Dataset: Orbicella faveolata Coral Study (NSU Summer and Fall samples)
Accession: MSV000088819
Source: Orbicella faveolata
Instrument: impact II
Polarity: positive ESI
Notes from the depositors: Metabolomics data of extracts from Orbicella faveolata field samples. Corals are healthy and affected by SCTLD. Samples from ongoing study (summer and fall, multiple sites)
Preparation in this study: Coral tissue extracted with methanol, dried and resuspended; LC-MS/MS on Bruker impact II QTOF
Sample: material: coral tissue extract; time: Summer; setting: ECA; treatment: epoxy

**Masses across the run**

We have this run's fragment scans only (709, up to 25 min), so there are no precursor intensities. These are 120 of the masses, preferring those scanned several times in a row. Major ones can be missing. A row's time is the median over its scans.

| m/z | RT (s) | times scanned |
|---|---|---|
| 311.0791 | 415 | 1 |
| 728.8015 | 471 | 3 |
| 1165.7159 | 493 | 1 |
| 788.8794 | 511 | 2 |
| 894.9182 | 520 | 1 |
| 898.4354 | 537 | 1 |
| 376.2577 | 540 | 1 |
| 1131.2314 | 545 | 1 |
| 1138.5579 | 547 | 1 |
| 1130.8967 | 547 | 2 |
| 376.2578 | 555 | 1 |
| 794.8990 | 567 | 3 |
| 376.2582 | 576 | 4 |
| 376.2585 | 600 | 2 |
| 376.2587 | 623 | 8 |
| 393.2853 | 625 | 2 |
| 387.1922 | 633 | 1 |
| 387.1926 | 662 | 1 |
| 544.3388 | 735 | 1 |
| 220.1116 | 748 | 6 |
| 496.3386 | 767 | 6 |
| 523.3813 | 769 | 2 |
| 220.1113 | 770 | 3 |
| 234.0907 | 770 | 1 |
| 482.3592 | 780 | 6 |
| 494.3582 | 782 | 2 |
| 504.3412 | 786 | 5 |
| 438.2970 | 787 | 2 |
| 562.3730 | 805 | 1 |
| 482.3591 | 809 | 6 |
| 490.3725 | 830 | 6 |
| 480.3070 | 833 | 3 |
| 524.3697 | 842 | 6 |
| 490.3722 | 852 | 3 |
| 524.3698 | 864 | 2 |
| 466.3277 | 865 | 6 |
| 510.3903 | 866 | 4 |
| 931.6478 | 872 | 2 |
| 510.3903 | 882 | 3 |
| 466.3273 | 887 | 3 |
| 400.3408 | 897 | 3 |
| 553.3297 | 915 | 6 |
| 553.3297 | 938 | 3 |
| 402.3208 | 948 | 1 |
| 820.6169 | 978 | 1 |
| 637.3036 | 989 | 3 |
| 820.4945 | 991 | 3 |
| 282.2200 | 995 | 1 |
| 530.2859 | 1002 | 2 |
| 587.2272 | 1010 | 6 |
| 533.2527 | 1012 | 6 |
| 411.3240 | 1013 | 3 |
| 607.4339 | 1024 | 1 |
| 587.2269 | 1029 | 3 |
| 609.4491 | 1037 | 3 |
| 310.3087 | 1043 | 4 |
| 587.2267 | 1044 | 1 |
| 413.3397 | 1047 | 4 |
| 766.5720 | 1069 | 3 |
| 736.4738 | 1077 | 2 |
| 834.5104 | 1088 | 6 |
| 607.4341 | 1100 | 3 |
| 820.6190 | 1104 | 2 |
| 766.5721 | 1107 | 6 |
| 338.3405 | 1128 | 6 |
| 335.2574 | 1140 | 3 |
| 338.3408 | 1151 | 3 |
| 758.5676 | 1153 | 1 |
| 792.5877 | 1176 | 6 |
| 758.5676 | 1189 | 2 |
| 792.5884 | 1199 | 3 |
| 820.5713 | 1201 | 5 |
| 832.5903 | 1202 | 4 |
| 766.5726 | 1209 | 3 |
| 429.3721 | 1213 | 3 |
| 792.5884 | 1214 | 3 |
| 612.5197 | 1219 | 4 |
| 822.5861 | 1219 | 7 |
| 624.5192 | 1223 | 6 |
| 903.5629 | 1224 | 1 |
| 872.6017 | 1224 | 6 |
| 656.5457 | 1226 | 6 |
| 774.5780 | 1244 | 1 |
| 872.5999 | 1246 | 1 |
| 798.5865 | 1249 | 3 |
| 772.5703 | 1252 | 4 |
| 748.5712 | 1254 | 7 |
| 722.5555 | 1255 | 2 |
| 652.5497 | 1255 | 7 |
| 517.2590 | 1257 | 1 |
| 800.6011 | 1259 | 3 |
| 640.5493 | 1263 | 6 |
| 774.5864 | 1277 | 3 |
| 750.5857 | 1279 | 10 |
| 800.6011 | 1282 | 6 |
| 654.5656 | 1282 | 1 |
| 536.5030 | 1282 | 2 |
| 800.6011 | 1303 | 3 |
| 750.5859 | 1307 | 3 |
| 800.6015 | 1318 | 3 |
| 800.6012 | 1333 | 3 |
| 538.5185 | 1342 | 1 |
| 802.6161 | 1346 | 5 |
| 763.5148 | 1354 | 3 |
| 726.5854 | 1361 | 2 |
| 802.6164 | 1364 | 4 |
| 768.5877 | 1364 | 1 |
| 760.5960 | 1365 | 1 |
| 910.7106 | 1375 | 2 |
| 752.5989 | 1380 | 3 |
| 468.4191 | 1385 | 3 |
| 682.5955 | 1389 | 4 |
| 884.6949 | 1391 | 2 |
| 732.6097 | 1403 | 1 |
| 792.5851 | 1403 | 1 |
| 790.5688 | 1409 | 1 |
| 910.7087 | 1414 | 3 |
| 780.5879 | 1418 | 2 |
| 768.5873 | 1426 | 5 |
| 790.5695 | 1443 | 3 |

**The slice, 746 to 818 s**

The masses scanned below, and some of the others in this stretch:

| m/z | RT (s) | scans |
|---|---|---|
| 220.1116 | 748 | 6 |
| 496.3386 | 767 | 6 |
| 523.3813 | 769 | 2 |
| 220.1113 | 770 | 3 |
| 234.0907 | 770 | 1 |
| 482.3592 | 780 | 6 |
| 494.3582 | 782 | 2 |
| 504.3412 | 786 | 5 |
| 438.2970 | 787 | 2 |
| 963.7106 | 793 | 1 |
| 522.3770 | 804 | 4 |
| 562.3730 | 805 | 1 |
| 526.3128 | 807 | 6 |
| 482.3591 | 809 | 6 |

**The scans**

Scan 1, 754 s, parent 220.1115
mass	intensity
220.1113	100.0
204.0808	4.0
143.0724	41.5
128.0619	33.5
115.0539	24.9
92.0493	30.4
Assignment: [M+H]+ of C16H13N, probably N-phenyl-2H-naphthalen-1-imine, C1=Cc2ccccc2C(=Nc2ccccc2)C1. Class: Naphthalenes.
Annotated peaks:
- 220.1113 C16H14N+ precursor
- 204.0808 C15H10N+ (loss of CH4)
- 143.0724 C10H9N+•
- 128.0619 C10H8+•
- 115.0539 C9H7+
- 92.0493 C6H6N+
Chance of each structure for C16H13N [M+H]+:
- N-phenyl-2H-naphthalen-1-imine, C1=Cc2ccccc2C(=Nc2ccccc2)C1: 0.72
- N-phenyl-1H-naphthalen-2-imine, C1=Cc2ccccc2CC1=Nc1ccccc1: 0.06
- none of these: 0.22

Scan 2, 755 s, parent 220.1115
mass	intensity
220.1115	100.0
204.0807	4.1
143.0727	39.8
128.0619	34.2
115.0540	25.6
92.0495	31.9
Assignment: [M+H]+ of C16H13N, probably N-phenyl-2H-naphthalen-1-imine, C1=Cc2ccccc2C(=Nc2ccccc2)C1. Class: Naphthalenes.
Annotated peaks:
- 220.1115 C16H14N+ precursor
- 204.0807 C15H10N+ (loss of CH4)
- 143.0727 C10H9N+•
- 128.0619 C10H8+•
- 115.0540 C9H7+
- 92.0495 C6H6N+
Chance of each structure for C16H13N [M+H]+:
- N-phenyl-2H-naphthalen-1-imine, C1=Cc2ccccc2C(=Nc2ccccc2)C1: 0.72
- N-phenyl-1H-naphthalen-2-imine, C1=Cc2ccccc2CC1=Nc1ccccc1: 0.06
- none of these: 0.22

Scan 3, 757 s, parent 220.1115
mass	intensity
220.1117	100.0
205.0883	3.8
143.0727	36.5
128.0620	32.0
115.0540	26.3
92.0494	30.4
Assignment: [M+H]+ of C16H13N, probably N-phenyl-2H-naphthalen-1-imine, C1=Cc2ccccc2C(=Nc2ccccc2)C1. Class: Naphthalenes.
Annotated peaks:
- 220.1117 C16H14N+ precursor
- 205.0883 C15H11N+•
- 143.0727 C10H9N+•
- 128.0620 C10H8+•
- 115.0540 C9H7+
- 92.0494 C6H6N+
Chance of each structure for C16H13N [M+H]+:
- N-phenyl-2H-naphthalen-1-imine, C1=Cc2ccccc2C(=Nc2ccccc2)C1: 0.72
- N-phenyl-1H-naphthalen-2-imine, C1=Cc2ccccc2CC1=Nc1ccccc1: 0.06
- none of these: 0.22

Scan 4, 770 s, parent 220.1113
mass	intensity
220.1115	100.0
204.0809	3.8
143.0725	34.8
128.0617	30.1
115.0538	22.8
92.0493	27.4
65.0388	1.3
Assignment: [M+H]+ of C16H13N, probably N-phenyl-2H-naphthalen-1-imine, C1=Cc2ccccc2C(=Nc2ccccc2)C1. Class: Naphthalenes.
Annotated peaks:
- 220.1115 C16H14N+ precursor
- 204.0809 C15H10N+ (loss of CH4)
- 143.0725 C10H9N+•
- 128.0617 C10H8+•
- 115.0538 C9H7+
- 92.0493 C6H6N+
Chance of each structure for C16H13N [M+H]+:
- N-phenyl-2H-naphthalen-1-imine, C1=Cc2ccccc2C(=Nc2ccccc2)C1: 0.72
- N-phenyl-1H-naphthalen-2-imine, C1=Cc2ccccc2CC1=Nc1ccccc1: 0.06
- none of these: 0.22

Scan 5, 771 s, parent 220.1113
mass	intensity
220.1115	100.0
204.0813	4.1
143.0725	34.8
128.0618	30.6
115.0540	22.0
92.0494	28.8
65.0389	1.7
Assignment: [M+H]+ of C16H13N, probably N-phenyl-2H-naphthalen-1-imine, C1=Cc2ccccc2C(=Nc2ccccc2)C1. Class: Naphthalenes.
Annotated peaks:
- 220.1115 C16H14N+ precursor
- 204.0813 C15H10N+ (loss of CH4)
- 143.0725 C10H9N+•
- 128.0618 C10H8+•
- 115.0540 C9H7+
- 92.0494 C6H6N+
- 65.0389 C5H5+
Chance of each structure for C16H13N [M+H]+:
- N-phenyl-2H-naphthalen-1-imine, C1=Cc2ccccc2C(=Nc2ccccc2)C1: 0.72
- N-phenyl-1H-naphthalen-2-imine, C1=Cc2ccccc2CC1=Nc1ccccc1: 0.06
- none of these: 0.22

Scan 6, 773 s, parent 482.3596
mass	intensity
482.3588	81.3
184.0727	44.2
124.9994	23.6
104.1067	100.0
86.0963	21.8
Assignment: Probably LPC O-16:0, C24H52NO6P, as [M+H]+.
Annotated peaks:
- 482.3588 C24H53NO6P+ precursor
- 124.9994 C2H6O4P+
- 104.1067 C5H14NO+
- 86.0963 C5H12N+

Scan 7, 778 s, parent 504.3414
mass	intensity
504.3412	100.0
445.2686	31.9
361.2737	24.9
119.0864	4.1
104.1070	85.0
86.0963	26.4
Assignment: A weak lead: LPC O-16:0, C24H52NO6P, [M+Na]+.
Annotated peaks:
- 504.3412 C24H52NNaO6P+ precursor
- 445.2686 C21H43NaO6P+ (loss of C3H9N)
- 361.2737 C23H37O3+
- 104.1070 C5H14NO+
- 86.0963 C5H12N+

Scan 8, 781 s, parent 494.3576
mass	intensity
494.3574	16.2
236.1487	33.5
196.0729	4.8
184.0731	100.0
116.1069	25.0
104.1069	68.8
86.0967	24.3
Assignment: Best ion formula, uncertain: C25H53NO6P+. Class: Glycerophospholipids.
Annotated peaks:
- 494.3574 C25H53NO6P+ precursor
- 196.0729 C6H15NO4P+
- 116.1069 C6H14NO+
- 104.1069 C5H14NO+
- 86.0967 C5H12N+

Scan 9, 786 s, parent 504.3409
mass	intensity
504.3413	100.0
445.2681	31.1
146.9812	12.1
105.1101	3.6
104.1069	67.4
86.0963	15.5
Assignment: A weak lead: LPC O-16:0, C24H52NO6P, [M+Na]+.
Annotated peaks:
- 504.3413 C24H52NNaO6P+ precursor
- 445.2681 C21H43NaO6P+ (loss of C3H9N)
- 146.9812 C2H5NaO4P+
- 104.1069 C5H14NO+
- 86.0963 C5H12N+

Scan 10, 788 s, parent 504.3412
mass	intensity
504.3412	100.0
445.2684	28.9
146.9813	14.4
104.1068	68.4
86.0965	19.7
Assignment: A weak lead: LPC O-16:0, C24H52NO6P, [M+Na]+.
Annotated peaks:
- 504.3412 C24H52NNaO6P+ precursor
- 445.2684 C21H43NaO6P+ (loss of C3H9N)
- 146.9813 C2H5NaO4P+
- 104.1068 C5H14NO+
- 86.0965 C5H12N+

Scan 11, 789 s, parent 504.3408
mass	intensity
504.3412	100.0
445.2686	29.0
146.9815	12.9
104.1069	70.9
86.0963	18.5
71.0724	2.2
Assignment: A weak lead: LPC O-16:0, C24H52NO6P, [M+Na]+.
Annotated peaks:
- 504.3412 C24H52NNaO6P+ precursor
- 445.2686 C21H43NaO6P+ (loss of C3H9N)
- 146.9815 C2H5NaO4P+
- 104.1069 C5H14NO+
- 86.0963 C5H12N+

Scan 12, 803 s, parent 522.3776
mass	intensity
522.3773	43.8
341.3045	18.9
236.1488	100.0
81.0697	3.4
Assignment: Best ion formula, uncertain: C30H52NO6+.
Annotated peaks:
- 522.3773 C30H52NO6+ precursor
- 341.3045 C21H41O3+
- 236.1488 C10H22NO5+

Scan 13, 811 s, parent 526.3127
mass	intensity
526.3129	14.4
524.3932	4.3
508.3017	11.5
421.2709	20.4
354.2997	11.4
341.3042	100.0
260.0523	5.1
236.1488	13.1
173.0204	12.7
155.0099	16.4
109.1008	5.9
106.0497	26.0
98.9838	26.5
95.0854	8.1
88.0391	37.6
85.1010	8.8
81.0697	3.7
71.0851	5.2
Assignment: A weak lead: LPS 18:0, C24H48NO9P, [M+H]+.
Annotated peaks:
- 526.3129 C24H49NO9P+ precursor
- 508.3017 C24H47NO8P+ (loss of H2O)
- 421.2709 C21H42O6P+
- 354.2997 C21H40NO3+
- 341.3042 C21H41O3+
- 260.0523 C6H15NO8P+
- 236.1488 C10H22NO5+
- 173.0204 C3H10O6P+
- 155.0099 C3H8O5P+
- 109.1008 C8H13+
- 106.0497 C3H8NO3+
- 98.9838 H4O4P+
- 95.0854 C7H11+
- 88.0391 C3H6NO2+
- 85.1010 C6H13+
- 71.0851 C5H11+

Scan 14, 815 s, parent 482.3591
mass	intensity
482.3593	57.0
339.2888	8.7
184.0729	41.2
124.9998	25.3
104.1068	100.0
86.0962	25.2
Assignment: Probably LPC O-16:0, C24H52NO6P, as [M+H]+.
Annotated peaks:
- 482.3593 C24H53NO6P+ precursor
- 339.2888 C21H39O3+
- 124.9998 C2H6O4P+
- 104.1068 C5H14NO+
- 86.0962 C5H12N+

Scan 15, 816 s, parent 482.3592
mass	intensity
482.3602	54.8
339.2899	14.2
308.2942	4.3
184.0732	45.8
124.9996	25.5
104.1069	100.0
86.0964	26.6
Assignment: Probably LPC O-16:0, C24H52NO6P, as [M+H]+.
Annotated peaks:
- 482.3602 C24H53NO6P+ precursor
- 339.2899 C21H39O3+
- 124.9996 C2H6O4P+
- 104.1069 C5H14NO+
- 86.0964 C5H12N+

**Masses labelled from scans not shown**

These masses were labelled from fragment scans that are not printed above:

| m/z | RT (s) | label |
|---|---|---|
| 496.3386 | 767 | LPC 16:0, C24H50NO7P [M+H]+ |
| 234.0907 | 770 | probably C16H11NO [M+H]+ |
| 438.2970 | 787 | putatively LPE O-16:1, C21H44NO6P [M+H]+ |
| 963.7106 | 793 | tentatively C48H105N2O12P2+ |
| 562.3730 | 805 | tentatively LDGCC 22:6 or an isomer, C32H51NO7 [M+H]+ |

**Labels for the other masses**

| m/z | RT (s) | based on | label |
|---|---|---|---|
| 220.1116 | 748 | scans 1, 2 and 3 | likely N-phenyl-2H-naphthalen-1-imine, C16H13N [M+H]+ |
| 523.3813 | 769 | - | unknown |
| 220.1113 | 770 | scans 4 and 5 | likely N-phenyl-2H-naphthalen-1-imine, C16H13N [M+H]+ |
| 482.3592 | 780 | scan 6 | likely LPC O-16:0, C24H52NO6P [M+H]+ |
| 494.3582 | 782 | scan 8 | tentatively C25H53NO6P+ |
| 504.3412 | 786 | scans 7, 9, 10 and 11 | tentatively LPC O-16:0, C24H52NO6P [M+Na]+ |
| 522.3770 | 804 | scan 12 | tentatively C30H52NO6+ |
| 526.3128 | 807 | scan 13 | tentatively LPS 18:0, C24H48NO9P [M+H]+ |
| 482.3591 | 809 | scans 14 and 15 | likely LPC O-16:0, C24H52NO6P [M+H]+ |